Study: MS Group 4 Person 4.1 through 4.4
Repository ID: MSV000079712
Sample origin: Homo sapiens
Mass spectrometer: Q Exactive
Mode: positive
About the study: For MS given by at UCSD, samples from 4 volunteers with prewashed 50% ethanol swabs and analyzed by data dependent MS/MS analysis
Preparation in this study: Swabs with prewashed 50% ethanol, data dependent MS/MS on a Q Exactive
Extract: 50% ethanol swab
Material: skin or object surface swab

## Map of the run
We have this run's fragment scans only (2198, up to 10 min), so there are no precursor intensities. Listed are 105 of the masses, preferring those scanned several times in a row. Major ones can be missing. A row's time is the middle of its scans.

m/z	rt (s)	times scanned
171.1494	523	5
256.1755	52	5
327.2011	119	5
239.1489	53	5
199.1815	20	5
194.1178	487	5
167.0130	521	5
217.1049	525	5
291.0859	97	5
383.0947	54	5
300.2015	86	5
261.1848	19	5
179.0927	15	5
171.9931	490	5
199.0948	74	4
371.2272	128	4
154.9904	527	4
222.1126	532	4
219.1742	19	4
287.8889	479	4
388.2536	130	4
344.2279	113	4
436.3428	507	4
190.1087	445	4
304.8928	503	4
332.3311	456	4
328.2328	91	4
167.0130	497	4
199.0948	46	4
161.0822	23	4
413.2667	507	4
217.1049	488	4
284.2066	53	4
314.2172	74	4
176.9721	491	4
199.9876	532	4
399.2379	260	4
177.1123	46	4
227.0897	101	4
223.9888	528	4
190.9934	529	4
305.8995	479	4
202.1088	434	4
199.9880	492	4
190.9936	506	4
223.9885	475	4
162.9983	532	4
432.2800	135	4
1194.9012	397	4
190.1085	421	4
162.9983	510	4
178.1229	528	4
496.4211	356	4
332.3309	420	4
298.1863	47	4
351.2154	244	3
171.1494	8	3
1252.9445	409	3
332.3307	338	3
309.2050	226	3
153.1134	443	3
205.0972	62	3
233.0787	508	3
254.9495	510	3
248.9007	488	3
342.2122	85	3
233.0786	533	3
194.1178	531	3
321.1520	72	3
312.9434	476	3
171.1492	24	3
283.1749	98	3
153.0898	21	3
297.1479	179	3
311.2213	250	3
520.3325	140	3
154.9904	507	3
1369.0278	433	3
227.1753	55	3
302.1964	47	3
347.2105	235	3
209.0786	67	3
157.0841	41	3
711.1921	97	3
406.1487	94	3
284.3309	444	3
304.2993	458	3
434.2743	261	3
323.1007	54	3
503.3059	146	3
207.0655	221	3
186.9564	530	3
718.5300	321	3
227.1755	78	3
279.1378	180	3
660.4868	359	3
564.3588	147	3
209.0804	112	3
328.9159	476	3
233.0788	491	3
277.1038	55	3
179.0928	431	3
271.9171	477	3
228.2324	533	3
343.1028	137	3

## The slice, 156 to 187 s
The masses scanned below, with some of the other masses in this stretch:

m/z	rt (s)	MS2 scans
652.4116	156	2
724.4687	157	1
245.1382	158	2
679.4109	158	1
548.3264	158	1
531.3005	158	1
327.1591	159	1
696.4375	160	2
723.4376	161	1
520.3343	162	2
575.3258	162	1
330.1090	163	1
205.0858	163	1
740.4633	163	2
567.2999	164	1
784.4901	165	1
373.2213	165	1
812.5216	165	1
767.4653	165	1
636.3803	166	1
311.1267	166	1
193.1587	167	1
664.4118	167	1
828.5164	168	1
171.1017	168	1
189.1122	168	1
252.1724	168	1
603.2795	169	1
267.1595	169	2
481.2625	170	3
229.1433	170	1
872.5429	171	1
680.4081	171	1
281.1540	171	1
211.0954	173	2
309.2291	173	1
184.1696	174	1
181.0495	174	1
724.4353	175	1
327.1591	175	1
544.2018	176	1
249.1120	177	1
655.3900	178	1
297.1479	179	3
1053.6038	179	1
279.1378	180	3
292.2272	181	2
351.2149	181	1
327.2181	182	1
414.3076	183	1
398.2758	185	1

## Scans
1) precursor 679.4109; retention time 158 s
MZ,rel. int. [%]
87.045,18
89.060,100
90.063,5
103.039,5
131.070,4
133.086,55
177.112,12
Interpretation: [M+H]+ of C30H62O16, probably HO-PEG15-OH, OCCOCCOCCOCCOCCOCCOCCOCCOCCOCCOCCOCCOCCOCCOCCO. Class: Organooxygen compounds.
Ranked candidates for C30H62O16 [M+H]+:
HO-PEG15-OH, OCCOCCOCCOCCOCCOCCOCCOCCOCCOCCOCCOCCOCCOCCOCCO, p=86%
none of these, p=14%
Fragment ions:
87.045 C4H7O2+
89.060 C4H9O2+
103.039 C4H7O3+
131.070 C6H11O3+

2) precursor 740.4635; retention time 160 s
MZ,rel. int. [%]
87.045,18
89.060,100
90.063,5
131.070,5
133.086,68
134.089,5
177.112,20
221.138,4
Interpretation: [M+NH4]+ of C32H66O17, probably HO-PEG16-OH, OCCOCCOCCOCCOCCOCCOCCOCCOCCOCCOCCOCCOCCOCCOCCOCCO. Class: Organooxygen compounds.
Ranked candidates for C32H66O17 [M+NH4]+:
HO-PEG16-OH, OCCOCCOCCOCCOCCOCCOCCOCCOCCOCCOCCOCCOCCOCCOCCOCCO, p=84%
none of these, p=16%
Fragment ions:
87.045 C4H7O2+
89.060 C4H9O2+
131.070 C6H11O3+
221.138 C10H21O5+

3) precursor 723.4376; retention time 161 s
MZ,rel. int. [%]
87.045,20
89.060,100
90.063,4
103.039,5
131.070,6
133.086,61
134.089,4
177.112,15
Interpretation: Comes out with scan 2, and together they fit one molecule, C32H66O17, as [M+NH4]+ there and [M+H]+ here. Best structure, with high confidence: HO-PEG16-OH, OCCOCCOCCOCCOCCOCCOCCOCCOCCOCCOCCOCCOCCOCCOCCOCCO (C32H66O17, [M+H]+). Class: Organooxygen compounds.
Ranked candidates for C32H66O17 [M+H]+:
HO-PEG16-OH, OCCOCCOCCOCCOCCOCCOCCOCCOCCOCCOCCOCCOCCOCCOCCOCCO, p=95%
none of these, p=5%
Fragment ions:
87.045 C4H7O2+
89.060 C4H9O2+
103.039 C4H7O3+
131.070 C6H11O3+

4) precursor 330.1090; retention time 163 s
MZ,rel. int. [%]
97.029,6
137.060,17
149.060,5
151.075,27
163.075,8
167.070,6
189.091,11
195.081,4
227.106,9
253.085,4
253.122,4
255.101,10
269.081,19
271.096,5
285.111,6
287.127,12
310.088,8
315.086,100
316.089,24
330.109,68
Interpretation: Likely metal adduct ion.

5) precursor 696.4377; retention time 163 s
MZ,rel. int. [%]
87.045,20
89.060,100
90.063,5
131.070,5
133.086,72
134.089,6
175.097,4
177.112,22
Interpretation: Appears at about the same time as scan 1, and together they fit one molecule, C30H62O16, as [M+H]+ there and [M+NH4]+ here. [M+NH4]+ of C30H62O16, probably HO-PEG15-OH, OCCOCCOCCOCCOCCOCCOCCOCCOCCOCCOCCOCCOCCOCCOCCO. Class: Organooxygen compounds.
Ranked candidates for C30H62O16 [M+NH4]+:
HO-PEG15-OH, OCCOCCOCCOCCOCCOCCOCCOCCOCCOCCOCCOCCOCCOCCOCCO, p=88%
none of these, p=12%
Fragment ions:
87.045 C4H7O2+
89.060 C4H9O2+
131.070 C6H11O3+
175.097 C8H15O4+

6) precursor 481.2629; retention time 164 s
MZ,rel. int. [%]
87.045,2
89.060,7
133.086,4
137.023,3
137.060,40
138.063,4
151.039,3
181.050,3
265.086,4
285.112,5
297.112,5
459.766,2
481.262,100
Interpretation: Tentatively decaethylene glycol, OCCOCCOCCOCCOCCOCCOCCOCCOCCOCCO (C20H42O11, [M+Na]+). This scan alone may not settle the call.
Ranked candidates for C20H42O11 [M+Na]+:
decaethylene glycol, OCCOCCOCCOCCOCCOCCOCCOCCOCCOCCO, p=54%
none of these, p=46%
Fragment ions:
87.045 C4H7O2+
89.060 C4H9O2+
137.023 C7H5O3+
137.060 C8H9O2+
151.039 C8H7O3+
181.050 C9H9O4+
481.262 precursor

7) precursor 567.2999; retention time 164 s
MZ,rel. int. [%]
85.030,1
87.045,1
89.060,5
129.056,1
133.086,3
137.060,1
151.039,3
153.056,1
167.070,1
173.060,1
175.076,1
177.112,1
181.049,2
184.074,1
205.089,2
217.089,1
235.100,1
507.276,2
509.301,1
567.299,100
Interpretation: Ion C24H48NaO13+, likely [M+Na]+ of C24H48O13; structure open. Another ion of the same compound would help confirm this.
Fragment ions:
87.045 C4H7O2+
89.060 C4H9O2+
137.060 C8H9O2+
151.039 C8H7O3+
167.070 C9H11O3+
173.060 C11H9O2+
175.076 C11H11O2+
181.049 C9H9O4+
507.276 C22H44NaO11+ loss of C2H4O2
567.299 precursor

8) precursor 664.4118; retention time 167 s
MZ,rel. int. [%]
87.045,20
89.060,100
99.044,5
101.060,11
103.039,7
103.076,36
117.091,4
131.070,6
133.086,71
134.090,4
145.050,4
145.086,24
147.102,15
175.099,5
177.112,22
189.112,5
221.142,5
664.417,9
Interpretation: Ion C29H62NO15+, likely [M+NH4]+ of C29H58O15; structure open.
Ranked candidates for C29H58O15 [M+NH4]+:
CCOC(=O)CCOCCOCCOCCOCCOCCOCCOCCOCCOCCOCCOCCOCCO, p=48%
OCCOCCOCCOCCOCCOCCOCCOCCOCCOCCOCCOCCOCCOCC1CO1, p=6%
CC1(C)OCC(COCOCCOCCOCCOCCOCCOCCOCCOCCOCCOCCOCCO)O1, p=4%
none of these, p=42%
Fragment ions:
87.045 C4H7O2+
89.060 C4H9O2+
99.044 C5H7O2+
101.060 C5H9O2+
103.039 C4H7O3+
103.076 C5H11O2+
117.091 C6H13O2+
131.070 C6H11O3+
145.050 C6H9O4+
145.086 C7H13O3+
147.102 C7H15O3+
189.112 C9H17O4+
664.417 precursor

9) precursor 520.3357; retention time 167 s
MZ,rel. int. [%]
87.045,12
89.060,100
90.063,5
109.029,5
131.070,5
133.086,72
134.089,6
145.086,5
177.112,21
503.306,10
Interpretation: Level 3: C22H46O12 | [M+NH4]+ | undecaethylene glycol or isomer | OCCOCCOCCOCCOCCOCCOCCOCCOCCOCCOCCO. (Organooxygen compounds).
Fragment ions:
87.045 C4H7O2+
89.060 C4H9O2+
131.070 C6H11O3+
503.306 C22H47O12+ loss of NH3

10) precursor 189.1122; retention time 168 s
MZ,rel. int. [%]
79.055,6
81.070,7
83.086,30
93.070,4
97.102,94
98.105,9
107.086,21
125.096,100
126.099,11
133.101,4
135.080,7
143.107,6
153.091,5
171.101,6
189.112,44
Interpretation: [M+H]+, C9H16O4, O=C(O)CCCCCCCC(=O)O, Azelaic acid [level 2] Shorthand FA 9:1;O2. Compound class: Lipids and lipid-like molecules / Fatty Acyls.
Fragment ions:
79.055 C6H7+
81.070 C6H9+
83.086 C6H11+
93.070 C7H9+
97.102 C7H13+ loss of C2H4O4
107.086 C8H11+
125.096 C8H13O+ loss of CH2O2 + H2O
135.080 C9H11O+ loss of 3 H2O
143.107 C8H15O2+ loss of CH2O2
153.091 C9H13O2+ loss of 2 H2O
171.101 C9H15O3+ loss of H2O
189.112 precursor

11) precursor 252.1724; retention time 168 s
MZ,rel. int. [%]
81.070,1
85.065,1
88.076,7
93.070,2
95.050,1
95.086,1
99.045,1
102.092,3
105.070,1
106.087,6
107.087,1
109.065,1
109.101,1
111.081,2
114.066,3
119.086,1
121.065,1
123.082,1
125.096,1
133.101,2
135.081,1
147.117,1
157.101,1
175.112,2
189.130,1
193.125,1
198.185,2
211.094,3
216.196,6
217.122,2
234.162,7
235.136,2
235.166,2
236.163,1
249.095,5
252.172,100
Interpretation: Losses from the precursor: H2O to 234.162, HCl to 216.196. Small ions: 157.101 C12H13+, 147.117 C11H15+, 119.086 C9H11+, 109.101 C8H13+, 106.087 C4H12NO2+, 105.070 C8H9+, 99.045 C5H7O2+, 95.086 C7H11+, 95.050 C6H7O+, 93.070 C7H9+, 88.076 C4H10NO+, 85.065 C5H9O+, 81.070 C6H9+.

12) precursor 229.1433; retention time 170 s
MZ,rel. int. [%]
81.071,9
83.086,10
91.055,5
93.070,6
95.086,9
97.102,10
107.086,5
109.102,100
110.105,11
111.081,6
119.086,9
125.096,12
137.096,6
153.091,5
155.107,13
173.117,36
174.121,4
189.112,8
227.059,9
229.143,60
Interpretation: Ion C12H21O4+, likely [M+H]+ of C12H20O4; structure open.
Fragment ions:
81.071 C6H9+
83.086 C6H11+
91.055 C7H7+
93.070 C7H9+
95.086 C7H11+
97.102 C7H13+
107.086 C8H11+
109.102 C8H13+
111.081 C7H11O+
119.086 C9H11+
125.096 C8H13O+
137.096 C9H13O+ loss of C3H8O3
153.091 C9H13O2+ loss of C3H8O2
155.107 C9H15O2+ loss of C3H6O2
173.117 C9H17O3+ loss of C3H4O
189.112 C9H17O4+ loss of C3H4
229.143 precursor

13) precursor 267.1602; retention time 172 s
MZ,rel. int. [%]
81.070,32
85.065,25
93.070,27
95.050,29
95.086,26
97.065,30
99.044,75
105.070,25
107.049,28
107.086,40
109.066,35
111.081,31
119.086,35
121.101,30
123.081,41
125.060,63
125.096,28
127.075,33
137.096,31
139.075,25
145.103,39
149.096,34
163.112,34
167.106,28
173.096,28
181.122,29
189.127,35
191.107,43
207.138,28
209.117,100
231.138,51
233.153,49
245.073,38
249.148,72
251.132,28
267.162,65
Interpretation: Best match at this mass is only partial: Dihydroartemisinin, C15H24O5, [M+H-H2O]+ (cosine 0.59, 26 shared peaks). Candidate ion formulas, none certain: C15H23O4+, score 0.75. Under C15H23O4+: fragments: 249.148 C15H21O3+, 231.138 C15H19O2+, 209.117 C12H17O3+, 207.138 C13H19O2+, 191.107 C12H15O2+, 189.127 C13H17O+, 181.122 C11H17O2+, 173.096 C12H13O+, 167.106 C10H15O2+, 163.112 C11H15O+, 149.096 C10H13O+, 139.075 C8H11O2+, 137.096 C9H13O+, 127.075 C7H11O2+, 125.096 C8H13O+, 125.060 C7H9O2+, 123.081 C8H11O+, 121.101 C9H13+, 119.086 C9H11+, 111.081 C7H11O+, 107.086 C8H11+, 107.049 C7H7O+, 105.070 C8H9+, 99.044 C5H7O2+, 97.065 C6H9O+, 95.086 C7H11+, 95.050 C6H7O+, 93.070 C7H9+, 85.065 C5H9O+, 81.070 C6H9+.

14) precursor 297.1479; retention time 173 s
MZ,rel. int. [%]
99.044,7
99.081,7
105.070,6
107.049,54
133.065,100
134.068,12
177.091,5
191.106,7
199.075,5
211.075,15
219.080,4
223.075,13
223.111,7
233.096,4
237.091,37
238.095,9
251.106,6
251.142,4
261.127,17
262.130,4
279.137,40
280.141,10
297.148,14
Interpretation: Composition C19H21O3+; not identified further.
Fragment ions:
99.044 C5H7O2+
99.081 C6H11O+
105.070 C8H9+
107.049 C7H7O+
133.065 C9H9O+
177.091 C11H13O2+
191.106 C12H15O2+
199.075 C13H11O2+ loss of C6H10O
211.075 C14H11O2+ loss of C5H10O
219.080 C16H11O+
223.075 C15H11O2+ loss of C4H10O
223.111 C16H15O+ loss of C3H6O2
233.096 C17H13O+
237.091 C16H13O2+ loss of C3H8O
251.106 C17H15O2+ loss of C2H6O
251.142 C18H19O+ loss of CH2O2
261.127 C19H17O+ loss of 2 H2O
279.137 C19H19O2+ loss of H2O
297.148 precursor

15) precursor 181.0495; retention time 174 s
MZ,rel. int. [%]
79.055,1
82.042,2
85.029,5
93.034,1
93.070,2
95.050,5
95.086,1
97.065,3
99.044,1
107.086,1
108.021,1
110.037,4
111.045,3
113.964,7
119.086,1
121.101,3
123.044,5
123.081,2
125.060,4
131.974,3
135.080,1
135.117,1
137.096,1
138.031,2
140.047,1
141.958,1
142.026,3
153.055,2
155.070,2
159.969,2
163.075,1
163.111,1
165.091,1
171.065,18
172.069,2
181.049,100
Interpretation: Tentatively Syringic acid, COc1cc(C(=O)O)cc(OC)c1O (C9H10O5, [M+H-H2O]+).
Ranked candidates for C9H10O5 [M+H-H2O]+:
Syringic acid, COc1cc(C(=O)O)cc(OC)c1O, p=56%
3-Hydroxy-4,5-dimethoxybenzoic acid, COc1cc(C(=O)O)cc(O)c1OC, p=4%
none of these, p=40%
Fragment ions:
79.055 C6H7+
85.029 C4H5O2+ loss of C5H4O2
93.034 C6H5O+ loss of C3H4O3
93.070 C7H9+ loss of C2O4
95.050 C6H7O+ loss of C3H2O3
97.065 C6H9O+ loss of C3O3
99.044 C5H7O2+ loss of C4H2O2
110.037 C6H6O2+•
111.045 C6H7O2+ loss of C3H2O2
123.044 C7H7O2+ loss of C2H2O2
125.060 C7H9O2+ loss of C2O2
138.031 C7H6O3+•
142.026 C6H6O4+•
153.055 C8H9O3+ loss of CO
181.049 precursor

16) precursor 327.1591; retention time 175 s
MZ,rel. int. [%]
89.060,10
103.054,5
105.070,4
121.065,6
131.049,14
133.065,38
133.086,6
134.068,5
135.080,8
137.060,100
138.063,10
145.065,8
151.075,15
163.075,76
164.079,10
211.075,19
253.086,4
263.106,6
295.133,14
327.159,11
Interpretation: Composition C20H23O4+; not identified further.
Fragment ions:
103.054 C8H7+
105.070 C8H9+
121.065 C8H9O+
131.049 C9H7O+
133.065 C9H9O+
135.080 C9H11O+
137.060 C8H9O2+
145.065 C10H9O+
151.075 C9H11O2+
163.075 C10H11O2+
211.075 C14H11O2+
253.086 C16H13O3+ loss of C4H10O
263.106 C18H15O2+
295.133 C19H19O3+ loss of CH4O
327.159 precursor

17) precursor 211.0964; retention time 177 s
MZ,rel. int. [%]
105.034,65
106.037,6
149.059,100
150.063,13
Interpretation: Elutes with scan 10, and together they fit one molecule, C9H16O4, as [M+H]+ there and [M+Na]+ here. Without that clue: [M+H]+ of C11H14O4, probably 2-(2-Hydroxyethoxy)ethyl benzoate, O=C(OCCOCCO)c1ccccc1. Class: Benzene and substituted derivatives.
Ranked candidates for C11H14O4 [M+H]+:
2-(2-Hydroxyethoxy)ethyl benzoate, O=C(OCCOCCO)c1ccccc1, p=76%
none of these, p=24%
Fragment ions:
105.034 C7H5O+ benzoyl
149.059 C9H9O2+ loss of C2H6O2

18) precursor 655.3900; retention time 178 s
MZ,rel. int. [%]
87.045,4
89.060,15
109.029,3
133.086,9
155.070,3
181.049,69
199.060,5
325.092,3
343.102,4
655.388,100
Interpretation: Best ion formula, uncertain: C29H60NaO14+. Another ion of the same compound would help confirm this.
Fragment ions:
87.045 C4H7O2+
89.060 C4H9O2+
109.029 C6H5O2+
155.070 C8H11O3+
181.049 C9H9O4+
199.060 C9H11O5+
655.388 precursor

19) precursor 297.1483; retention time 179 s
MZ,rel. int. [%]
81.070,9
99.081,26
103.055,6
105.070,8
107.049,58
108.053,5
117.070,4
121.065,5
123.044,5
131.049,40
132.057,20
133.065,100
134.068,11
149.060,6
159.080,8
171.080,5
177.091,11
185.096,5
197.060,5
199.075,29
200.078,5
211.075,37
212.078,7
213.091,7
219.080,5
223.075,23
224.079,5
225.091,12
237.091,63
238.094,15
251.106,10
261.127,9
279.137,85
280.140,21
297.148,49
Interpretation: Composition C19H21O3+; not identified further.
Fragment ions:
81.070 C6H9+
99.081 C6H11O+
103.055 C8H7+
105.070 C8H9+
107.049 C7H7O+
117.070 C9H9+
121.065 C8H9O+
123.044 C7H7O2+
131.049 C9H7O+
132.057 C9H8O+•
133.065 C9H9O+
149.060 C9H9O2+
159.080 C11H11O+
171.080 C12H11O+
177.091 C11H13O2+
185.096 C13H13O+
197.060 C13H9O2+
199.075 C13H11O2+ loss of C6H10O
211.075 C14H11O2+ loss of C5H10O
213.091 C14H13O2+ loss of C5H8O
219.080 C16H11O+
223.075 C15H11O2+ loss of C4H10O
225.091 C15H13O2+ loss of C4H8O
237.091 C16H13O2+ loss of C3H8O
251.106 C17H15O2+ loss of C2H6O
261.127 C19H17O+ loss of 2 H2O
279.137 C19H19O2+ loss of H2O
297.148 precursor

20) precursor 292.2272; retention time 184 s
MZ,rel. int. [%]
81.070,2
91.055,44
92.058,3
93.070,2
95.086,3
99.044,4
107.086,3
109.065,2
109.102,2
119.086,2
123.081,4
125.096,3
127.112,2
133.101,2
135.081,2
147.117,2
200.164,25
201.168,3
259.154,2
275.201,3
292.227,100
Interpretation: Ion C18H30NO2+, likely [M]+ of C18H30NO2; structure open.
Ranked candidates for C18H30NO2 [M]+:
C[N+](C)(CCCCCCCCC(=O)O)Cc1ccccc1 (in silico), p=21%
none of these, p=79%
Fragment ions:
81.070 C6H9+
91.055 C7H7+
93.070 C7H9+
95.086 C7H11+
99.044 C5H7O2+
107.086 C8H11+
109.065 C7H9O+
109.102 C8H13+
119.086 C9H11+
123.081 C8H11O+
125.096 C8H13O+
127.112 C8H15O+
135.081 C9H11O+
147.117 C11H15+
200.164 C11H22NO2+ loss of C7H8
275.201 C18H27O2+ loss of NH3
292.227 precursor

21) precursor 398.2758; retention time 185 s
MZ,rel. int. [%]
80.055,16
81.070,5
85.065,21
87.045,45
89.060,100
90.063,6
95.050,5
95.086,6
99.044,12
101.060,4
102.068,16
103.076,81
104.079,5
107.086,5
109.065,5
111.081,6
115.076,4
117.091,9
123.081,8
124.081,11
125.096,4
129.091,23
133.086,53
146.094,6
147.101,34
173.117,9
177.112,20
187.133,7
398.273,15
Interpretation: Tentatively C=CCOCCOCCOCCOCCOCCOCCOCCOC (C18H36O8, [M+NH4]+). Class: Organooxygen compounds.
Ranked candidates for C18H36O8 [M+NH4]+:
C=CCOCCOCCOCCOCCOCCOCCOCCOC, p=64%
none of these, p=36%
Fragment ions:
81.070 C6H9+
85.065 C5H9O+
87.045 C4H7O2+
89.060 C4H9O2+
95.050 C6H7O+
95.086 C7H11+
99.044 C5H7O2+
101.060 C5H9O2+
103.076 C5H11O2+
107.086 C8H11+
109.065 C7H9O+
111.081 C7H11O+
115.076 C6H11O2+
117.091 C6H13O2+
123.081 C8H11O+
125.096 C8H13O+
129.091 C7H13O2+
147.101 C7H15O3+
173.117 C9H17O3+
187.133 C10H19O3+
398.273 precursor

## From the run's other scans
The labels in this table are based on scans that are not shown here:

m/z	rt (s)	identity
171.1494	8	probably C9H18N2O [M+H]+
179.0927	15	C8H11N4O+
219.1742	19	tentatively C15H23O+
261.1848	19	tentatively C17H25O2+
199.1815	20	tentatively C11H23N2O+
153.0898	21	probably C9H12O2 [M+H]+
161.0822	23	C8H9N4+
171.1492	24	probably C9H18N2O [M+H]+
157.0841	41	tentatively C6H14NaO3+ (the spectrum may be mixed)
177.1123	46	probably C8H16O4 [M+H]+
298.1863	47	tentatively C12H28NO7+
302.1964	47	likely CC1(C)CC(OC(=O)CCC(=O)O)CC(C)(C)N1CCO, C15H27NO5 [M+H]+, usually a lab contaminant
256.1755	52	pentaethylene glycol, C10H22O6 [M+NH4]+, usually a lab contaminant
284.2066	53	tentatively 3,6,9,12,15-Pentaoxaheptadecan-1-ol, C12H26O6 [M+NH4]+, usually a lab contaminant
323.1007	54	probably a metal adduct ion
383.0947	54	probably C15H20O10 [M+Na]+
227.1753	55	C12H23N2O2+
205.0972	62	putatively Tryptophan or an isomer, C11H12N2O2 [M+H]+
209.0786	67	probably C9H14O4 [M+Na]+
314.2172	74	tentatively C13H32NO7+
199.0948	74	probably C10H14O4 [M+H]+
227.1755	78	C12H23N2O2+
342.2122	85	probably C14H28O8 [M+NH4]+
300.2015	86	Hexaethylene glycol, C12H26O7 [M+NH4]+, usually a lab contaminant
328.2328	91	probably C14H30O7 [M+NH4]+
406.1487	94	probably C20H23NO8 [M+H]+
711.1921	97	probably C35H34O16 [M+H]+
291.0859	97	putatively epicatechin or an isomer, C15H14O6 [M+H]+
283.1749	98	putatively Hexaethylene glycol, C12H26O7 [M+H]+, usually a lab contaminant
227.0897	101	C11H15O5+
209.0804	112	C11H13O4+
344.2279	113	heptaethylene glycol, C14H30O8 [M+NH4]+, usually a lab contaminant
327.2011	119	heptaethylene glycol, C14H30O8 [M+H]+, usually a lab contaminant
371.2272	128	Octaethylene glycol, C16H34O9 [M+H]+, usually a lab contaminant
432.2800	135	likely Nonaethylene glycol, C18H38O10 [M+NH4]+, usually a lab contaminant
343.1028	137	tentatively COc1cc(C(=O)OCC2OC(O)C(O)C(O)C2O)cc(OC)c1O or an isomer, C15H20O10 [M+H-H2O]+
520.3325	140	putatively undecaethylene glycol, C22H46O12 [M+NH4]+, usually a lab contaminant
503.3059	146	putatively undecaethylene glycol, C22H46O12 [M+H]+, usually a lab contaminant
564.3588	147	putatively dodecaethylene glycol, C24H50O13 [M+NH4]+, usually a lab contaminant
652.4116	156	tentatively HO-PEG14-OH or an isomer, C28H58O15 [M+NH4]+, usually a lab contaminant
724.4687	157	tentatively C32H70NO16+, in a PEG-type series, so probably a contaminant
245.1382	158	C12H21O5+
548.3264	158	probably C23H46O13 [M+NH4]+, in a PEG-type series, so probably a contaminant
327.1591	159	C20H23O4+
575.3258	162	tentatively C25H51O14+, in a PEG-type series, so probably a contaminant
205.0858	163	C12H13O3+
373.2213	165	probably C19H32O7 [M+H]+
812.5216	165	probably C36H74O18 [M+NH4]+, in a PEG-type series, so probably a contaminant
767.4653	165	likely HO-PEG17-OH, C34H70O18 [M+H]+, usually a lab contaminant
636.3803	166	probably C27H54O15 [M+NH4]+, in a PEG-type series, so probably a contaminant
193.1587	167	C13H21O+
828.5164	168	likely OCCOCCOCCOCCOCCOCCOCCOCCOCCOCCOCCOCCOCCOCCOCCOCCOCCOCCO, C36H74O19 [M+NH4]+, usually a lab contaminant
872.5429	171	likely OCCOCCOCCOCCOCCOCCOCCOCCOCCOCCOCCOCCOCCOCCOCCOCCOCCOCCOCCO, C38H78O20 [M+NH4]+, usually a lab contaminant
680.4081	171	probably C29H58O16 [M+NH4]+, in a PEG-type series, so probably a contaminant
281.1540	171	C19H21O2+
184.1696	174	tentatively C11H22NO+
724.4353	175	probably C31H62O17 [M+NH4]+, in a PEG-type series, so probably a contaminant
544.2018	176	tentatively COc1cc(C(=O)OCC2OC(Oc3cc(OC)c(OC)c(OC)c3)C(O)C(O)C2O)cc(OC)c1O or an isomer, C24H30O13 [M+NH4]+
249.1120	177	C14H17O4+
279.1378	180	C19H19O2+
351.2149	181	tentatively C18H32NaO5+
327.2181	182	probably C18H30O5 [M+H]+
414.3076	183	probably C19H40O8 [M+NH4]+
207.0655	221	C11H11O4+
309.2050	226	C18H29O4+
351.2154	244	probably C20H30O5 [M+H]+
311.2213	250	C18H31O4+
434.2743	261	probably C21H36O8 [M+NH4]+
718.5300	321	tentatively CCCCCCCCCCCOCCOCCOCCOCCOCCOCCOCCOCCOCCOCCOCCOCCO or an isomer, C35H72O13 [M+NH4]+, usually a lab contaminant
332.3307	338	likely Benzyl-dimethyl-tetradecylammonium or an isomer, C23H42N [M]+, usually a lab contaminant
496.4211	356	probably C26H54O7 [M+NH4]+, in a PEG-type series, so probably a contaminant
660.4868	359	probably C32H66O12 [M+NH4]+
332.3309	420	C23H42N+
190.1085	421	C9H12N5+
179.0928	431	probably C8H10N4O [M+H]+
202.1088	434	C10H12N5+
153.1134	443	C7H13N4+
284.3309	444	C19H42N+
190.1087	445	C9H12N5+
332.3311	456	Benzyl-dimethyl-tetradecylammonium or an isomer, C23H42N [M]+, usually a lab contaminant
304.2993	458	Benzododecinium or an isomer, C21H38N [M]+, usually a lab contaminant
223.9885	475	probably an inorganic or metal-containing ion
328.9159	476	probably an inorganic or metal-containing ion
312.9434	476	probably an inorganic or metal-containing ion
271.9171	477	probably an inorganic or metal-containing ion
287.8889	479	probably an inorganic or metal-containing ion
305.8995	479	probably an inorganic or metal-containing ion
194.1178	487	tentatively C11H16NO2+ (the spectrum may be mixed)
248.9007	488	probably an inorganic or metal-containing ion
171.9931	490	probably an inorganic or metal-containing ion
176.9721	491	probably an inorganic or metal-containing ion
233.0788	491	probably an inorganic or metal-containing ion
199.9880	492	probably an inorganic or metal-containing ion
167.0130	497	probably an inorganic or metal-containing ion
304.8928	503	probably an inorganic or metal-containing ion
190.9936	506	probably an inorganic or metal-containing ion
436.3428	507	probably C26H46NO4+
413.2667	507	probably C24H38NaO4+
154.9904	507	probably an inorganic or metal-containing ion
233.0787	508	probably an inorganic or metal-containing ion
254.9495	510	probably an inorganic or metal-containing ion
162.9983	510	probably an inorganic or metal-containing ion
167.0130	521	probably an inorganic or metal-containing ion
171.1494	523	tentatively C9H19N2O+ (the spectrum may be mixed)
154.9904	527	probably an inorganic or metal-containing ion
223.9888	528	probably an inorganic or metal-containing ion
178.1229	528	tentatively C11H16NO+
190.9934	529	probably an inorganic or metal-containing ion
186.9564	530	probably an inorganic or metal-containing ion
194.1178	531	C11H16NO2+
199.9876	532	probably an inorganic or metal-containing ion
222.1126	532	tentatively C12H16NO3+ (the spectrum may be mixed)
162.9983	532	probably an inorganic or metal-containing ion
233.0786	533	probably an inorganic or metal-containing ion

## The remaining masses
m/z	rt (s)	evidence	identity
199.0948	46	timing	probably [M+Na]+ of the molecule that gives 177.1123 (C8H16O4)
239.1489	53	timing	probably [M+H]+ of the molecule that gives 256.1755 (pentaethylene glycol), usually a lab contaminant
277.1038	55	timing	probably [M+K]+ of the molecule that gives 256.1755 (pentaethylene glycol), usually a lab contaminant
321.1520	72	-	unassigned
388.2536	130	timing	probably [M+NH4]+ of the molecule that gives 371.2272 (Octaethylene glycol), usually a lab contaminant
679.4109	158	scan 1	likely HO-PEG15-OH, C30H62O16 [M+H]+, usually a lab contaminant
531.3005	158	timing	probably [M+H]+ of the molecule that gives 548.3264 (C23H46O13), in a PEG-type series, so probably a contaminant
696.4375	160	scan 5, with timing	probably [M+NH4]+ of the molecule that gives 679.4109 (likely HO-PEG15-OH), usually a lab contaminant
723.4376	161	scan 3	HO-PEG16-OH, C32H66O17 [M+H]+, usually a lab contaminant
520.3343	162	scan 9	tentatively undecaethylene glycol or an isomer, C22H46O12 [M+NH4]+, usually a lab contaminant
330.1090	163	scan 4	probably a metal adduct ion
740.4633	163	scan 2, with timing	probably [M+NH4]+ of the molecule that gives 723.4376 (HO-PEG16-OH), usually a lab contaminant
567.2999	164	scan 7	probably C24H48O13 [M+Na]+
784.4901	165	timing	probably [M+NH4]+ of the molecule that gives 767.4653 (likely HO-PEG17-OH), usually a lab contaminant
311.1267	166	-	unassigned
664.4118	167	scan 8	probably C29H58O15 [M+NH4]+
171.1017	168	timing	probably [M+H-H2O]+ of the molecule that gives 189.1122 (putatively Azelaic acid)
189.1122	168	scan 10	putatively Azelaic acid, C9H16O4 [M+H]+
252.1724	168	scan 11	unassigned
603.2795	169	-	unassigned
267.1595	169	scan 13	unassigned
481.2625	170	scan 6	tentatively decaethylene glycol, C20H42O11 [M+Na]+, usually a lab contaminant
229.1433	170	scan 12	probably C12H20O4 [M+H]+
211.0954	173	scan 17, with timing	likely 2-(2-Hydroxyethoxy)ethyl benzoate, C11H14O4 [M+H]+, usually a lab contaminant, though it may just be [M+Na]+ of the molecule that gives 189.1122 (putatively Azelaic acid)
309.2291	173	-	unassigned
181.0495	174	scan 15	tentatively Syringic acid, C9H10O5 [M+H-H2O]+
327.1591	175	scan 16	C20H23O4+
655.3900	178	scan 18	tentatively C29H60NaO14+
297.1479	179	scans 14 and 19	C19H21O3+
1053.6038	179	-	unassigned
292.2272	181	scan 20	probably C18H30NO2 [M]+
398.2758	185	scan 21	tentatively C=CCOCCOCCOCCOCCOCCOCCOCCOC, C18H36O8 [M+NH4]+, usually a lab contaminant
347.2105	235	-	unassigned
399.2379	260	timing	probably [M+H-H2O]+ of the molecule that gives 434.2743 (C21H36O8)
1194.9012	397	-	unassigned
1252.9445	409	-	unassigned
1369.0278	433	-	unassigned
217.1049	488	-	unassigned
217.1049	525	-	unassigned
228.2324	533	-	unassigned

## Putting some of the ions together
- At 46 s, 2 masses probably come from one molecule, C8H16O4: 177.1123 [M+H]+ and 199.0948 [M+Na]+.
- At 52 s, 3 masses probably come from one molecule, pentaethylene glycol (C10H22O6), usually a lab contaminant: 256.1755 [M+NH4]+, 239.1489 [M+H]+ and 277.1038 [M+K]+.
- At 128 s, 2 masses probably come from one molecule, Octaethylene glycol (C16H34O9), usually a lab contaminant: 371.2272 [M+H]+ and 388.2536 [M+NH4]+.
- At 158 s, 2 masses probably come from one molecule, likely HO-PEG15-OH (C30H62O16), usually a lab contaminant: 679.4109 [M+H]+ and 696.4375 [M+NH4]+.
- At 158 s, 2 masses probably come from one molecule, C23H46O13, in a PEG-type series, so probably a contaminant: 548.3264 [M+NH4]+ and 531.3005 [M+H]+.
- At 161 s, 2 masses probably come from one molecule, HO-PEG16-OH (C32H66O17), usually a lab contaminant: 723.4376 [M+H]+ and 740.4633 [M+NH4]+.
- At 165 s, 2 masses probably come from one molecule, likely HO-PEG17-OH (C34H70O18), usually a lab contaminant: 767.4653 [M+H]+ and 784.4901 [M+NH4]+.
- At 168 s, 2 masses probably come from one molecule, putatively Azelaic acid (C9H16O4): 189.1122 [M+H]+ and 171.1017 [M+H-H2O]+.
- At 261 s, 2 masses probably come from one molecule, C21H36O8: 434.2743 [M+NH4]+ and 399.2379 [M+H-H2O]+.